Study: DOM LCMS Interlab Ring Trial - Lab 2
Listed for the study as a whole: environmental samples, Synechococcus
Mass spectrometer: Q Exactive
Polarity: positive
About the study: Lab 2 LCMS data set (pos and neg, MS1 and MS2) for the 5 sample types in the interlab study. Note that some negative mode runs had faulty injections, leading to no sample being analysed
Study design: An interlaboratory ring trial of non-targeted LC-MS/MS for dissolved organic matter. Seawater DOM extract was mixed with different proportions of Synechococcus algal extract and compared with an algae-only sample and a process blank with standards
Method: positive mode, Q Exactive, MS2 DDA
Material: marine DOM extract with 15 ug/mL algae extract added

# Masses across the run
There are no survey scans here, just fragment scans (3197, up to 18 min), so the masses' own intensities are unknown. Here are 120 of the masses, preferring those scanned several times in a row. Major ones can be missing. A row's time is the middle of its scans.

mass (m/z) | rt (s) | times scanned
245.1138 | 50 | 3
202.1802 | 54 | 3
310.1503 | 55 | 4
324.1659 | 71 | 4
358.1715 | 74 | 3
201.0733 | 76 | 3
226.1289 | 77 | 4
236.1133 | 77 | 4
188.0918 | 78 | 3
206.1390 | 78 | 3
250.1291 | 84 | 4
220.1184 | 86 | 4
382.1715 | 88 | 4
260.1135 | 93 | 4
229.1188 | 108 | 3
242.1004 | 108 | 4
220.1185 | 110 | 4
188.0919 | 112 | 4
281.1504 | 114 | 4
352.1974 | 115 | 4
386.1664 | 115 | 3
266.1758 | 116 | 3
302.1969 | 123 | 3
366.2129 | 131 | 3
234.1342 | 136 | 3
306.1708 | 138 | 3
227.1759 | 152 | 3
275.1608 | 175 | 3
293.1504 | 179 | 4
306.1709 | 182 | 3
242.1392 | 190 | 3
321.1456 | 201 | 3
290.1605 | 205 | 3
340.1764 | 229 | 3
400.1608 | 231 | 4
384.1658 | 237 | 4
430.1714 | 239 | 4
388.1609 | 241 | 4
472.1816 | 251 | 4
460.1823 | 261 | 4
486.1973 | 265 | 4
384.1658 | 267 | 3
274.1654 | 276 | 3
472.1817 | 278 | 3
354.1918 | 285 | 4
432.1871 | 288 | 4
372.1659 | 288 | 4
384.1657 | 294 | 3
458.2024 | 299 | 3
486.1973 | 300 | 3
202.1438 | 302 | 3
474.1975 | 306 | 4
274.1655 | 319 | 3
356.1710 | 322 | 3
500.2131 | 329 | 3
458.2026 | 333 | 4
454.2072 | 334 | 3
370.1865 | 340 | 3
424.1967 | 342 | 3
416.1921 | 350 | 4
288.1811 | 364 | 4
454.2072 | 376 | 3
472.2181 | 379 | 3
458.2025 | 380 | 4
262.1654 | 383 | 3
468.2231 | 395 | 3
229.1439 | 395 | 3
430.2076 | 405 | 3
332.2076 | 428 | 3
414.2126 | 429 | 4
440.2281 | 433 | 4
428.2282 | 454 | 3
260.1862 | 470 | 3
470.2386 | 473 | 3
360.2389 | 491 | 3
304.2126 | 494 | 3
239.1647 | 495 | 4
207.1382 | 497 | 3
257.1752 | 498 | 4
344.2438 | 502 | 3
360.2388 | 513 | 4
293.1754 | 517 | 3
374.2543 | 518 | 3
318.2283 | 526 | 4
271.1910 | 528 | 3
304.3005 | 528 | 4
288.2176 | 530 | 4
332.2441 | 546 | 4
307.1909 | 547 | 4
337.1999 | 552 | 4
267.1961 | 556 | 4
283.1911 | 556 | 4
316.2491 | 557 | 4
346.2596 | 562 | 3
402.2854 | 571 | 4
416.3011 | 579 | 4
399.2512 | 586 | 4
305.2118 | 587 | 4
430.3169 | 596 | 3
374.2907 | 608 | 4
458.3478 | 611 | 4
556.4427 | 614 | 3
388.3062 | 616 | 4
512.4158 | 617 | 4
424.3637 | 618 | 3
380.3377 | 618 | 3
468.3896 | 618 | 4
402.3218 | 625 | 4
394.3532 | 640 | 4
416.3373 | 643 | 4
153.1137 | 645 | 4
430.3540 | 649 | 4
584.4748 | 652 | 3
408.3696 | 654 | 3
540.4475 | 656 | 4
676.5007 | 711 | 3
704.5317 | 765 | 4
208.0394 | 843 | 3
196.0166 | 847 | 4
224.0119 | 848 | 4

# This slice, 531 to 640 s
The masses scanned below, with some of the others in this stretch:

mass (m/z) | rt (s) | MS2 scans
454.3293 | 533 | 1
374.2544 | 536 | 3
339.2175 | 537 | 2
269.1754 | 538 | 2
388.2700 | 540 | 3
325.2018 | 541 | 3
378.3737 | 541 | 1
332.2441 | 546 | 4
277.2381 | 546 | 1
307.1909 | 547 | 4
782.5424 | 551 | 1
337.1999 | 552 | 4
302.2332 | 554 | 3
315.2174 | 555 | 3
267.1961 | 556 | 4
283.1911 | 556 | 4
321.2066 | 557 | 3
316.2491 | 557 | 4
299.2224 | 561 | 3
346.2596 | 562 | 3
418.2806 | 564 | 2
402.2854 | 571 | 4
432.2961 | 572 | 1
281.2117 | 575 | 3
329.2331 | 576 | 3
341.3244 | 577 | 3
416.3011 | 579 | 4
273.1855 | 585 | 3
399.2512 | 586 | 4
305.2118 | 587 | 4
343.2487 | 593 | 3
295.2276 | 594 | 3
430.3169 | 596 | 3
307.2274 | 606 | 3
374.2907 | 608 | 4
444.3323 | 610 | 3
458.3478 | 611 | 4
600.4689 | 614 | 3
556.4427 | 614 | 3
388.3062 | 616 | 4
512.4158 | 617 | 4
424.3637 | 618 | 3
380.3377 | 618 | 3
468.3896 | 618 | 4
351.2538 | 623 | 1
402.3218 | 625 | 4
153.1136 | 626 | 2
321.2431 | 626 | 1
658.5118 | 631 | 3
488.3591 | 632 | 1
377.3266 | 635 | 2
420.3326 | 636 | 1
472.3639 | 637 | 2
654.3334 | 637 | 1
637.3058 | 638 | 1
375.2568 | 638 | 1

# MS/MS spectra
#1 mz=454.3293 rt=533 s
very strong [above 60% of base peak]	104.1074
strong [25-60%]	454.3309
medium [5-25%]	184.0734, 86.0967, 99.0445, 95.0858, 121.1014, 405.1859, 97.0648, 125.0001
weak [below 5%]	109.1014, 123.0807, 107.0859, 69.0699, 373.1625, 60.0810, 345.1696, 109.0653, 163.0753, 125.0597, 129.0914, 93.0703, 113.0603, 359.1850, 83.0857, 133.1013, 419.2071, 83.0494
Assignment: A weak lead: LPC O-14:0, C22H48NO6P, [M+H]+.
Peak assignments: 86.0967: C5H12N+; 95.0858: C7H11+; 97.0648: C6H9O+; 99.0445: C5H7O2+; 104.1074: C5H14NO+; 109.1014: C8H13+; 125.0001: C2H6O4P+; 184.0734: C5H15NO4P+; 454.3309: C22H49NO6P+ (precursor)

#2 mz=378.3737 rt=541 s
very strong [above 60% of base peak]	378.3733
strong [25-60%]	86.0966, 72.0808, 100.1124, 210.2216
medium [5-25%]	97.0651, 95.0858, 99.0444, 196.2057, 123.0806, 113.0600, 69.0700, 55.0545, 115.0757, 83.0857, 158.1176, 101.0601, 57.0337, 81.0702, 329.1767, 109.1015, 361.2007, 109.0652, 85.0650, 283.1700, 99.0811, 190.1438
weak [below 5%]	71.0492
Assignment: Ion formula probably C25H48NO+.
Peak assignments: 55.0545: C4H7+; 57.0337: C3H5O+; 69.0700: C5H9+; 71.0492: C4H7O+; 72.0808: C4H10N+; 81.0702: C6H9+; 83.0857: C6H11+; 85.0650: C5H9O+; 86.0966: C5H12N+; 95.0858: C7H11+; 97.0651: C6H9O+; 99.0811: C6H11O+; 100.1124: C6H14N+; 109.0652: C7H9O+; 109.1015: C8H13+; 196.2057: C13H26N+; 210.2216: C14H28N+; 378.3733: C25H48NO+ (precursor)

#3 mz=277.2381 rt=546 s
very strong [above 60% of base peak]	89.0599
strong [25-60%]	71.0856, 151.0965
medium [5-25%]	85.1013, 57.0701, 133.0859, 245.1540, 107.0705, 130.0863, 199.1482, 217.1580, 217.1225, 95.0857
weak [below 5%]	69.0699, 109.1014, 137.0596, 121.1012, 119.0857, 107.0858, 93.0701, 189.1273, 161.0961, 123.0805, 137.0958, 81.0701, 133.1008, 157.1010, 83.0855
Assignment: Tentatively 2-[2-(2-nonoxyethoxy)ethoxy]ethanol, CCCCCCCCCOCCOCCOCCO (C15H32O4, [M+H]+).
Peak assignments: 57.0701: C4H9+; 69.0699: C5H9+; 71.0856: C5H11+; 85.1013: C6H13+; 95.0857: C7H11+; 107.0705: C4H11O3+; 109.1014: C8H13+; 119.0857: C9H11+; 151.0965: C6H15O4+
Possible structures for C15H32O4 [M+H]+ (probability): 2-[2-(2-nonoxyethoxy)ethoxy]ethanol, CCCCCCCCCOCCOCCOCCO (0.57); other (0.43)

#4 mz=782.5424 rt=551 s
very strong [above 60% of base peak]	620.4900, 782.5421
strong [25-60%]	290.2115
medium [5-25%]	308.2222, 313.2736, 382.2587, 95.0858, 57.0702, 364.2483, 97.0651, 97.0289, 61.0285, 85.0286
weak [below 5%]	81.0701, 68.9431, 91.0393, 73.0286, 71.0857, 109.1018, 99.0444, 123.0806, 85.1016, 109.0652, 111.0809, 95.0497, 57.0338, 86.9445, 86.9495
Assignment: Precursor loses C6H10O5 to 620.4900. Fragments with one fitting formula: 97.0651 C6H9O+, 97.0289 C5H5O2+, 95.0858 C7H11+, 85.0286 C4H5O2+, 61.0285 C2H5O2+, 57.0702 C4H9+. No confident formula. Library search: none.

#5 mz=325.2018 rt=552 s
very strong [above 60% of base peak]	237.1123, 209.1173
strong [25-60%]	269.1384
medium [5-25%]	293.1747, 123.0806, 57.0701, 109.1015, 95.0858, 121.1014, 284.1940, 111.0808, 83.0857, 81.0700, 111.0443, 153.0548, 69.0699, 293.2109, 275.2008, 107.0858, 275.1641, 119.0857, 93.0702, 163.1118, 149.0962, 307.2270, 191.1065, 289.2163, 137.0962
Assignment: C18H29O5+; most likely C18H28O5 as [M+H]+. No structure assigned.
Peak assignments: 57.0701: C4H9+; 69.0699: C5H9+; 81.0700: C6H9+; 83.0857: C6H11+; 93.0702: C7H9+; 95.0858: C7H11+; 107.0858: C8H11+; 109.1015: C8H13+; 111.0443: C6H7O2+; 111.0808: C7H11O+; 119.0857: C9H11+; 137.0962: C9H13O+; 149.0962: C10H13O+; 153.0548: C8H9O3+; 163.1118: C11H15O+; 191.1065: C12H15O2+; 209.1173: C12H17O3+; 237.1123: C13H17O4+ loss of C5H12O; 269.1384: C14H21O5+ loss of C4H8; 275.1641: C17H23O3+; 293.1747: C17H25O4+ loss of CH4O

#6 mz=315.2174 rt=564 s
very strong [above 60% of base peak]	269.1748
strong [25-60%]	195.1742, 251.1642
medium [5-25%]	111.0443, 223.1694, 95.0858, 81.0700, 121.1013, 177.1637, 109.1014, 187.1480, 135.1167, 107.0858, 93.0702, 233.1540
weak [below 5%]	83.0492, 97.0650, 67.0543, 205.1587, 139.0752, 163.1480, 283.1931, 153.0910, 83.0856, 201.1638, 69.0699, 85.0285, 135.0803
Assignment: C17H31O5+; most likely C17H30O5 as [M+H]+. No structure assigned.
Peak assignments: 67.0543: C5H7+; 81.0700: C6H9+; 83.0492: C5H7O+; 93.0702: C7H9+; 95.0858: C7H11+; 97.0650: C6H9O+; 107.0858: C8H11+; 109.1014: C8H13+; 111.0443: C6H7O2+; 135.1167: C10H15+; 139.0752: C8H11O2+; 163.1480: C12H19+; 177.1637: C13H21+; 187.1480: C14H19+; 195.1742: C13H23O+; 205.1587: C14H21O+; 223.1694: C14H23O2+ loss of C3H8O3; 233.1540: C15H21O2+; 251.1642: C15H23O3+; 269.1748: C15H25O4+ loss of C2H6O

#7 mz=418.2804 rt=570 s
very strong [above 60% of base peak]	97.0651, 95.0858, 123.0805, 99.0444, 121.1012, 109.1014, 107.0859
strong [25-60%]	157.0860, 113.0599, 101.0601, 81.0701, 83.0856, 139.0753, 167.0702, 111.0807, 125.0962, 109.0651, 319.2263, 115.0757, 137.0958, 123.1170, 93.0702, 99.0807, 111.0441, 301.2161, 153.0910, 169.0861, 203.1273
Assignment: C21H40NO7+; most likely C21H36O7 as [M+NH4]+. No structure assigned.
Peak assignments: 81.0701: C6H9+; 83.0856: C6H11+; 93.0702: C7H9+; 95.0858: C7H11+; 97.0651: C6H9O+; 99.0444: C5H7O2+; 99.0807: C6H11O+; 101.0601: C5H9O2+; 107.0859: C8H11+; 109.0651: C7H9O+; 109.1014: C8H13+; 111.0441: C6H7O2+; 111.0807: C7H11O+; 113.0599: C6H9O2+; 115.0757: C6H11O2+; 123.1170: C9H15+; 125.0962: C8H13O+; 137.0958: C9H13O+; 139.0753: C8H11O2+; 153.0910: C9H13O2+; 157.0860: C8H13O3+; 167.0702: C9H11O3+; 169.0861: C9H13O3+; 203.1273: C10H19O4+; 301.2161: C20H29O2+; 319.2263: C20H31O3+

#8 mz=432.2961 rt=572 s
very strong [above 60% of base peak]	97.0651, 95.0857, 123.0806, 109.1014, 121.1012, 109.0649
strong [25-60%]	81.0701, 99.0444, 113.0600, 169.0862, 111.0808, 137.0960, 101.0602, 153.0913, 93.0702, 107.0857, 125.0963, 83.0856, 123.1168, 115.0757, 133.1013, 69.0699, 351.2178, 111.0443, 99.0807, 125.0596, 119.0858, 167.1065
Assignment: C22H42NO7+; most likely C22H38O7 as [M+NH4]+. No structure assigned.
Peak assignments: 69.0699: C5H9+; 81.0701: C6H9+; 83.0856: C6H11+; 93.0702: C7H9+; 95.0857: C7H11+; 97.0651: C6H9O+; 99.0444: C5H7O2+; 99.0807: C6H11O+; 101.0602: C5H9O2+; 107.0857: C8H11+; 109.0649: C7H9O+; 109.1014: C8H13+; 111.0443: C6H7O2+; 111.0808: C7H11O+; 113.0600: C6H9O2+; 115.0757: C6H11O2+; 119.0858: C9H11+; 123.1168: C9H15+; 125.0596: C7H9O2+; 125.0963: C8H13O+; 133.1013: C10H13+; 137.0960: C9H13O+; 153.0913: C9H13O2+; 167.1065: C10H15O2+; 169.0862: C9H13O3+; 351.2178: C20H31O5+

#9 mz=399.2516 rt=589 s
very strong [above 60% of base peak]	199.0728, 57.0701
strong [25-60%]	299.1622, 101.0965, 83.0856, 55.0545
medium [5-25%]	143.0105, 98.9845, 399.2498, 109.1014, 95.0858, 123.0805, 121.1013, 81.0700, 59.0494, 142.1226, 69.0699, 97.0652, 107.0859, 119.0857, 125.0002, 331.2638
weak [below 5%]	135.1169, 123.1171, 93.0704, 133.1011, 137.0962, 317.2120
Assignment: [M+H]+ of C18H39O7P: Tri(butoxyethyl)phosphate, CCCCOCCOP(=O)(OCCOCCCC)OCCOCCCC. Likely class: Organic phosphoric acids and derivatives.
Peak assignments: 55.0545: C4H7+; 57.0701: C4H9+; 59.0494: C3H7O+; 69.0699: C5H9+; 81.0700: C6H9+; 83.0856: C6H11+; 93.0704: C7H9+; 95.0858: C7H11+; 97.0652: C6H9O+; 98.9845: H4O4P+; 101.0965: C6H13O+; 107.0859: C8H11+; 109.1014: C8H13+; 119.0857: C9H11+; 123.1171: C9H15+; 125.0002: C2H6O4P+; 133.1011: C10H13+; 135.1169: C10H15+; 137.0962: C9H13O+; 143.0105: C2H8O5P+; 199.0728: C6H16O5P+; 299.1622: C12H28O6P+; 399.2498: C18H40O7P+ (precursor)
Possible structures for C18H39O7P [M+H]+ (probability): Tri(butoxyethyl)phosphate, CCCCOCCOP(=O)(OCCOCCCC)OCCOCCCC (0.93); other (0.07)

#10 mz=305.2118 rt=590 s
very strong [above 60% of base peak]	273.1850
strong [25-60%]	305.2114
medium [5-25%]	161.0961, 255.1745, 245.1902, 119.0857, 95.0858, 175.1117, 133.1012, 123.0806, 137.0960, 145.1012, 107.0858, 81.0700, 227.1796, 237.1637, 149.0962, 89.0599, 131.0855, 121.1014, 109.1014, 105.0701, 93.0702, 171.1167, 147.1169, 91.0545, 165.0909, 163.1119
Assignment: The ion is C19H29O3+.
Peak assignments: 81.0700: C6H9+; 91.0545: C7H7+; 93.0702: C7H9+; 95.0858: C7H11+; 105.0701: C8H9+; 107.0858: C8H11+; 109.1014: C8H13+; 119.0857: C9H11+; 131.0855: C10H11+; 133.1012: C10H13+; 137.0960: C9H13O+; 145.1012: C11H13+; 147.1169: C11H15+; 149.0962: C10H13O+; 161.0961: C11H13O+; 163.1119: C11H15O+; 165.0909: C10H13O2+; 171.1167: C13H15+; 175.1117: C12H15O+; 227.1796: C17H23+ loss of C2H6O3; 237.1637: C18H21+; 245.1902: C17H25O+ loss of C2H4O2; 255.1745: C18H23O+; 273.1850: C18H25O2+ loss of CH4O; 305.2114: C19H29O3+ (precursor)

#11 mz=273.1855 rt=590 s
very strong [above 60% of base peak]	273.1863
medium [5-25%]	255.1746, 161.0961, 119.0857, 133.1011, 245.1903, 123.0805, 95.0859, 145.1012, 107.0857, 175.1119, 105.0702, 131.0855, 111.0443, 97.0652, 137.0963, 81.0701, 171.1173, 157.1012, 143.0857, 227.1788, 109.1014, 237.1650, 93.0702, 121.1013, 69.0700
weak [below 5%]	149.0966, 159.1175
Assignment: The ion is C18H25O2+.
Peak assignments: 69.0700: C5H9+; 81.0701: C6H9+; 93.0702: C7H9+; 95.0859: C7H11+; 97.0652: C6H9O+; 105.0702: C8H9+; 107.0857: C8H11+; 109.1014: C8H13+; 111.0443: C6H7O2+; 119.0857: C9H11+; 131.0855: C10H11+; 133.1011: C10H13+; 137.0963: C9H13O+; 143.0857: C11H11+; 145.1012: C11H13+; 149.0966: C10H13O+; 157.1012: C12H13+; 159.1175: C12H15+; 161.0961: C11H13O+; 171.1173: C13H15+; 175.1119: C12H15O+ loss of C6H10O; 227.1788: C17H23+ loss of CH2O2; 237.1650: C18H21+ loss of 2 H2O; 245.1903: C17H25O+ loss of CO; 255.1746: C18H23O+ loss of H2O; 273.1863: C18H25O2+ (precursor)

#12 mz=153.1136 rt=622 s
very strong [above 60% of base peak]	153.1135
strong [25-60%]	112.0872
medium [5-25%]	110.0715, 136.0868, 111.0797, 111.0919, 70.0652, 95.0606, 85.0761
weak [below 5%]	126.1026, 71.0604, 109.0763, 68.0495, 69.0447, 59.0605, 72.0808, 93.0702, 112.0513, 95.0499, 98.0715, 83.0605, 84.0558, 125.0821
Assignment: The ion is C7H13N4+.
Peak assignments: 59.0605: C2H7N2+ loss of C5H6N2; 68.0495: C4H6N+ loss of C3H7N3; 69.0447: C3H5N2+ loss of C4H8N2; 70.0652: C4H8N+ loss of C3H5N3; 71.0604: C3H7N2+ loss of C4H6N2; 72.0808: C4H10N+ loss of C3H3N3; 85.0761: C4H9N2+ loss of C3H4N2; 95.0606: C5H7N2+ loss of C2H6N2; 109.0763: C6H9N2+ loss of CH4N2; 110.0715: C5H8N3+ loss of C2H5N; 111.0919: C6H11N2+ loss of CH2N2; 112.0872: C5H10N3+ loss of C2H3N; 126.1026: C6H12N3+ loss of HCN; 136.0868: C7H10N3+ loss of NH3; 153.1135: C7H13N4+ (precursor)

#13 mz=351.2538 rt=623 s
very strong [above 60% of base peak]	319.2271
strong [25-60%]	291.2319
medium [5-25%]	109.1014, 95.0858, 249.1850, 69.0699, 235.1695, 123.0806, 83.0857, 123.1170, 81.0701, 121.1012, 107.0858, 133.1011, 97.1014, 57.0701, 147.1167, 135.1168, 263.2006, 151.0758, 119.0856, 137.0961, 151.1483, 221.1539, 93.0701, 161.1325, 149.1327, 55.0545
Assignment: C21H35O4+; most likely C21H34O4 as [M+H]+. No structure assigned.
Peak assignments: 55.0545: C4H7+; 57.0701: C4H9+; 69.0699: C5H9+; 81.0701: C6H9+; 83.0857: C6H11+; 93.0701: C7H9+; 95.0858: C7H11+; 97.1014: C7H13+; 107.0858: C8H11+; 109.1014: C8H13+; 119.0856: C9H11+; 123.1170: C9H15+; 133.1011: C10H13+; 135.1168: C10H15+; 137.0961: C9H13O+; 147.1167: C11H15+; 149.1327: C11H17+; 151.0758: C9H11O2+; 151.1483: C11H19+; 161.1325: C12H17+; 221.1539: C14H21O2+; 235.1695: C15H23O2+; 249.1850: C16H25O2+; 263.2006: C17H27O2+ loss of C4H8O2; 291.2319: C19H31O2+ loss of C2H4O2; 319.2271: C20H31O3+ loss of CH4O

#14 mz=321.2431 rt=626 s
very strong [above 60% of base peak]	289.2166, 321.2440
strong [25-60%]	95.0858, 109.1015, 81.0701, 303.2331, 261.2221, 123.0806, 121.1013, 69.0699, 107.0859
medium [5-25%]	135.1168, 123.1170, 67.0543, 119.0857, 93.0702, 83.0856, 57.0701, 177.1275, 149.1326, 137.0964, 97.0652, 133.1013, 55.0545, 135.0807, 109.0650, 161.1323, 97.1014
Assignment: The ion is C20H33O3+.
Peak assignments: 55.0545: C4H7+; 57.0701: C4H9+; 67.0543: C5H7+; 69.0699: C5H9+; 81.0701: C6H9+; 83.0856: C6H11+; 93.0702: C7H9+; 95.0858: C7H11+; 97.0652: C6H9O+; 97.1014: C7H13+; 107.0859: C8H11+; 109.0650: C7H9O+; 109.1015: C8H13+; 119.0857: C9H11+; 123.1170: C9H15+; 133.1013: C10H13+; 135.0807: C9H11O+; 135.1168: C10H15+; 137.0964: C9H13O+; 149.1326: C11H17+; 161.1323: C12H17+; 177.1275: C12H17O+; 261.2221: C18H29O+ loss of C2H4O2; 289.2166: C19H29O2+ loss of CH4O; 303.2331: C20H31O2+ loss of H2O; 321.2440: C20H33O3+ (precursor)

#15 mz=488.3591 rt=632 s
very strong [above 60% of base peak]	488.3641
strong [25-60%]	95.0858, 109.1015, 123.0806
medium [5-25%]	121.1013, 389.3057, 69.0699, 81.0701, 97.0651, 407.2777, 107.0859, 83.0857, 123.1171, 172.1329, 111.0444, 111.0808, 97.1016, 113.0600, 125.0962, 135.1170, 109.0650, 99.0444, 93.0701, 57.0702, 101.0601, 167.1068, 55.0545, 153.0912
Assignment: Formula candidates: C26H50NO7+ 0.83. If C26H50NO7+: peaks explained: 407.2777 C24H39O5+, 389.3057 C25H41O3+, 172.1329 C9H18NO2+, 167.1068 C10H15O2+, 153.0912 C9H13O2+, 135.1170 C10H15+, 125.0962 C8H13O+, 123.1171 C9H15+, 113.0600 C6H9O2+, 111.0808 C7H11O+, 111.0444 C6H7O2+, 109.1015 C8H13+, 109.0650 C7H9O+, 107.0859 C8H11+, 101.0601 C5H9O2+, 99.0444 C5H7O2+, 97.1016 C7H13+, 97.0651 C6H9O+, 95.0858 C7H11+, 93.0701 C7H9+, 83.0857 C6H11+, 81.0701 C6H9+, 69.0699 C5H9+, 57.0702 C4H9+, 55.0545 C4H7+. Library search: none.

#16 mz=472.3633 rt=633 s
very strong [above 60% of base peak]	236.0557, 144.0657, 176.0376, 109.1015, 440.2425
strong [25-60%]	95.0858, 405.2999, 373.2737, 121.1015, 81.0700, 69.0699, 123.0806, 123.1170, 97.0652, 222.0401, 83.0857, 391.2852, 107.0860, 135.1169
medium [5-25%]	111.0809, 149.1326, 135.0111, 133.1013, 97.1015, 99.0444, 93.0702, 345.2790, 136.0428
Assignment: The ion is C26H50NO6+. A better scan would help confirm this.
Peak assignments: 69.0699: C5H9+; 81.0700: C6H9+; 83.0857: C6H11+; 93.0702: C7H9+; 95.0858: C7H11+; 97.0652: C6H9O+; 97.1015: C7H13+; 99.0444: C5H7O2+; 107.0860: C8H11+; 109.1015: C8H13+; 111.0809: C7H11O+; 123.1170: C9H15+; 133.1013: C10H13+; 135.1169: C10H15+; 149.1326: C11H17+; 345.2790: C23H37O2+; 373.2737: C24H37O3+; 391.2852: C24H39O4+; 405.2999: C25H41O4+

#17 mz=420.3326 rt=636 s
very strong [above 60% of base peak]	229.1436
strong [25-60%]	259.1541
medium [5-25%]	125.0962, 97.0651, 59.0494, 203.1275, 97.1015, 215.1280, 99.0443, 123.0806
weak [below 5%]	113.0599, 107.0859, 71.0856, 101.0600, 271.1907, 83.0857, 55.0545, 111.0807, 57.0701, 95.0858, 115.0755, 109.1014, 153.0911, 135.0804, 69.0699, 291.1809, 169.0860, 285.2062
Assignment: Tentatively Bis(2-butoxyethyl) decanedioate, CCCCOCCOC(=O)CCCCCCCCC(=O)OCCOCCCC or a related isomer (C22H42O6, [M+NH4]+).
Peak assignments: 55.0545: C4H7+; 59.0494: C3H7O+; 71.0856: C5H11+; 83.0857: C6H11+; 97.0651: C6H9O+; 97.1015: C7H13+; 99.0443: C5H7O2+; 101.0600: C5H9O2+; 107.0859: C8H11+; 113.0599: C6H9O2+; 125.0962: C8H13O+; 203.1275: C10H19O4+; 215.1280: C11H19O4+; 229.1436: C12H21O4+

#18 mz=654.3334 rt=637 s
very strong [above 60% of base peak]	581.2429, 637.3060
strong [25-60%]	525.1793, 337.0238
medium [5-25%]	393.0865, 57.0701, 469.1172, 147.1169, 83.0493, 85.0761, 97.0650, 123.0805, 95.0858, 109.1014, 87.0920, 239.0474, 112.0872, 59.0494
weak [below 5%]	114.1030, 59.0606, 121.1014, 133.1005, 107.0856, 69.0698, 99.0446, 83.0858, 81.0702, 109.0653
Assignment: Tentatively CC(C)(C)c1ccc(OP2(=O)OCC3(CO2)COP(=O)(Oc2ccc(C(C)(C)C)cc2C(C)(C)C)OC3)c(C(C)(C)C)c1 (C33H50O8P2, [M+NH4]+).
Peak assignments: 57.0701: C4H9+; 59.0494: C3H7O+; 83.0493: C5H7O+; 95.0858: C7H11+; 97.0650: C6H9O+; 109.1014: C8H13+; 147.1169: C11H15+; 239.0474: C11H12O4P+; 337.0238: C11H15O8P2+; 393.0865: C15H23O8P2+; 469.1172: C21H27O8P2+; 525.1793: C25H35O8P2+; 581.2429: C29H43O8P2+ loss of C4H11N; 637.3060: C33H51O8P2+ loss of NH3
Possible structures for C33H50O8P2 [M+NH4]+ (probability): CC(C)(C)c1ccc(OP2(=O)OCC3(CO2)COP(=O)(Oc2ccc(C(C)(C)C)cc2C(C)(C)C)OC3)c(C(C)(C)C)c1 (0.63); other (0.37)

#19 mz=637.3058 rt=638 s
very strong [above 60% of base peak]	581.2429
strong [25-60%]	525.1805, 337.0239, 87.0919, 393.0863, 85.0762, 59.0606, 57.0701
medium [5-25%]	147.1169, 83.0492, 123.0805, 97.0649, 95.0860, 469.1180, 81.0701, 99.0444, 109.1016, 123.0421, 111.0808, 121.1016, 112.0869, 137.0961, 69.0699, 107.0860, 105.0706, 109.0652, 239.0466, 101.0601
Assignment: Appears at about the same time as scan 18, and the two masses fit one molecule, C33H50O8P2, as [M+NH4]+ there and [M+H]+ here. Tentatively CC(C)(C)c1ccc(OP2(=O)OCC3(CO2)COP(=O)(Oc2ccc(C(C)(C)C)cc2C(C)(C)C)OC3)c(C(C)(C)C)c1 (C33H50O8P2, [M+H]+). A better scan would help confirm this.
Peak assignments: 57.0701: C4H9+; 69.0699: C5H9+; 81.0701: C6H9+; 83.0492: C5H7O+; 95.0860: C7H11+; 97.0649: C6H9O+; 99.0444: C5H7O2+; 101.0601: C5H9O2+; 105.0706: C8H9+; 107.0860: C8H11+; 109.0652: C7H9O+; 109.1016: C8H13+; 111.0808: C7H11O+; 137.0961: C9H13O+; 147.1169: C11H15+; 239.0466: C11H12O4P+; 337.0239: C11H15O8P2+; 393.0863: C15H23O8P2+; 469.1180: C21H27O8P2+; 525.1805: C25H35O8P2+; 581.2429: C29H43O8P2+ loss of C4H8
Possible structures for C33H50O8P2 [M+H]+ (probability): CC(C)(C)c1ccc(OP2(=O)OCC3(CO2)COP(=O)(Oc2ccc(C(C)(C)C)cc2C(C)(C)C)OC3)c(C(C)(C)C)c1 (0.60); other (0.40)

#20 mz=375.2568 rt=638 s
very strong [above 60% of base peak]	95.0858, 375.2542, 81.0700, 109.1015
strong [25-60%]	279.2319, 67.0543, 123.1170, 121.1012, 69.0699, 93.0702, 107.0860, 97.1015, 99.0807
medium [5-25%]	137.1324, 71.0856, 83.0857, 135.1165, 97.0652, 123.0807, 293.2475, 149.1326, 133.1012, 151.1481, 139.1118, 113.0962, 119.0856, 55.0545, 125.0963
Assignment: Formula candidates: C20H39O4S+ 0.54. If right, neutral C20H38O4S, [M+H]+. If C20H39O4S+: assigned ions: 293.2475 C19H33O2+, 279.2319 C18H31O2+, 151.1481 C11H19+, 149.1326 C11H17+, 139.1118 C9H15O+, 137.1324 C10H17+, 135.1165 C10H15+, 133.1012 C10H13+, 125.0963 C8H13O+, 123.1170 C9H15+, 119.0856 C9H11+, 113.0962 C7H13O+, 109.1015 C8H13+, 107.0860 C8H11+, 99.0807 C6H11O+, 97.1015 C7H13+, 97.0652 C6H9O+, 95.0858 C7H11+, 93.0702 C7H9+, 83.0857 C6H11+, 81.0700 C6H9+, 71.0856 C5H11+, 69.0699 C5H9+, 67.0543 C5H7+, 55.0545 C4H7+. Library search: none.

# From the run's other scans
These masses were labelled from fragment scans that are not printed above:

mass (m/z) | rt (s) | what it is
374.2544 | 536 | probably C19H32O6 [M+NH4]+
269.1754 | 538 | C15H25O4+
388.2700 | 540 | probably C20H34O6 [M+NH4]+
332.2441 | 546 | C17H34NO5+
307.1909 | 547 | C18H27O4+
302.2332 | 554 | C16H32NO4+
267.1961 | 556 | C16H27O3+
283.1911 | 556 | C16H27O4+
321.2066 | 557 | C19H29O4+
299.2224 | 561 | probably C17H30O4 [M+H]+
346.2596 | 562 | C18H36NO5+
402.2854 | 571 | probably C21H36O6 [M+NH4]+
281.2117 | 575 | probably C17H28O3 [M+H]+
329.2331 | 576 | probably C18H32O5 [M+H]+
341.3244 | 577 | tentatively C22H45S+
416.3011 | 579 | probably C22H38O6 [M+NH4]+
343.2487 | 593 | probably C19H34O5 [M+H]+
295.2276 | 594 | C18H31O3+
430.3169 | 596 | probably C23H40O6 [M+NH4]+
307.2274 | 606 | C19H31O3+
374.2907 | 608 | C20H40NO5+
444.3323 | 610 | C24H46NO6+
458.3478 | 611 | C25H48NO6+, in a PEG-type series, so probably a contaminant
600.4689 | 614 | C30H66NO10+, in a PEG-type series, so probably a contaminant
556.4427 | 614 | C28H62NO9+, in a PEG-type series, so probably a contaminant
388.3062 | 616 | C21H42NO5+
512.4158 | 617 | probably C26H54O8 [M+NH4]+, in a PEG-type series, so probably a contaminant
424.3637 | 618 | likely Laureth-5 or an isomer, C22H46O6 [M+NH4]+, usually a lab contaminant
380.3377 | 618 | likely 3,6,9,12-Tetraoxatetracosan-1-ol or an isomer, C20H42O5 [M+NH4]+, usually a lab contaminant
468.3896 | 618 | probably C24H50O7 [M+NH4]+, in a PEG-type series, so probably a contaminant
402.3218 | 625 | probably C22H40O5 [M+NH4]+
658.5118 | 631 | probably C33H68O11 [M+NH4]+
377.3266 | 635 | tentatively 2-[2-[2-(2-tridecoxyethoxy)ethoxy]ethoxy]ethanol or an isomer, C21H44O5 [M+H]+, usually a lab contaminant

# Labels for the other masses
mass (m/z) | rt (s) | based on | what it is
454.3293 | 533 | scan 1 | tentatively LPC O-14:0, C22H48NO6P [M+H]+
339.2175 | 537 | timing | probably [M+H-H2O]+ of the molecule that gives 374.2544 (C19H32O6)
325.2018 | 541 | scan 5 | probably C18H28O5 [M+H]+
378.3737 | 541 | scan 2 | tentatively C25H48NO+
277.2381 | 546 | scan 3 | tentatively 2-[2-(2-nonoxyethoxy)ethoxy]ethanol, C15H32O4 [M+H]+, usually a lab contaminant
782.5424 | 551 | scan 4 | unknown
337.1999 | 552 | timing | probably [M+Na]+ of the molecule that gives 315.2174 (C17H30O5)
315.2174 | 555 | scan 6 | probably C17H30O5 [M+H]+
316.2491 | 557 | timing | probably [M+NH4]+ of the molecule that gives 299.2224 (C17H30O4)
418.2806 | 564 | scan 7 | probably C21H36O7 [M+NH4]+
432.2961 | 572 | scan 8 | probably C22H38O7 [M+NH4]+
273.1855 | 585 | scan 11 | C18H25O2+
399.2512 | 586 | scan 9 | Tri(butoxyethyl)phosphate, C18H39O7P [M+H]+, usually a lab contaminant
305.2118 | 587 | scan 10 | C19H29O3+
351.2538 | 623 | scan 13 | probably C21H34O4 [M+H]+
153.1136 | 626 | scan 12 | C7H13N4+
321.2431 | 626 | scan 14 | C20H33O3+
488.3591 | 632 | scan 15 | unknown
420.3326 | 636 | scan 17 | tentatively Bis(2-butoxyethyl) decanedioate or an isomer, C22H42O6 [M+NH4]+, usually a lab contaminant
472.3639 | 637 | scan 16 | probably C26H50NO6+
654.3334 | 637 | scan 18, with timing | probably [M+NH4]+ of the molecule that gives 637.3058 (C33H50O8P2), usually a lab contaminant
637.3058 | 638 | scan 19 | tentatively CC(C)(C)c1ccc(OP2(=O)OCC3(CO2)COP(=O)(Oc2ccc(C(C)(C)C)cc2C(C)(C)C)OC3)c(C(C)(C)C)c1, C33H50O8P2 [M+H]+, usually a lab contaminant
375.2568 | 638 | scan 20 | unknown

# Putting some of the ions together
- At 536 s, 2 masses probably come from one molecule, C19H32O6: 374.2544 [M+NH4]+ and 339.2175 [M+H-H2O]+.
- At 555 s, 2 masses probably come from one molecule, C17H30O5: 315.2174 [M+H]+ and 337.1999 [M+Na]+.
- At 561 s, 2 masses probably come from one molecule, C17H30O4: 299.2224 [M+H]+ and 316.2491 [M+NH4]+.
- At 638 s, 2 masses probably come from one molecule, tentatively CC(C)(C)c1ccc(OP2(=O)OCC3(CO2)COP(=O)(Oc2ccc(C(C)(C)C)cc2C(C)(C)C)OC3)c(C(C)(C)C)c1 (C33H50O8P2), usually a lab contaminant: 637.3058 [M+H]+ and 654.3334 [M+NH4]+.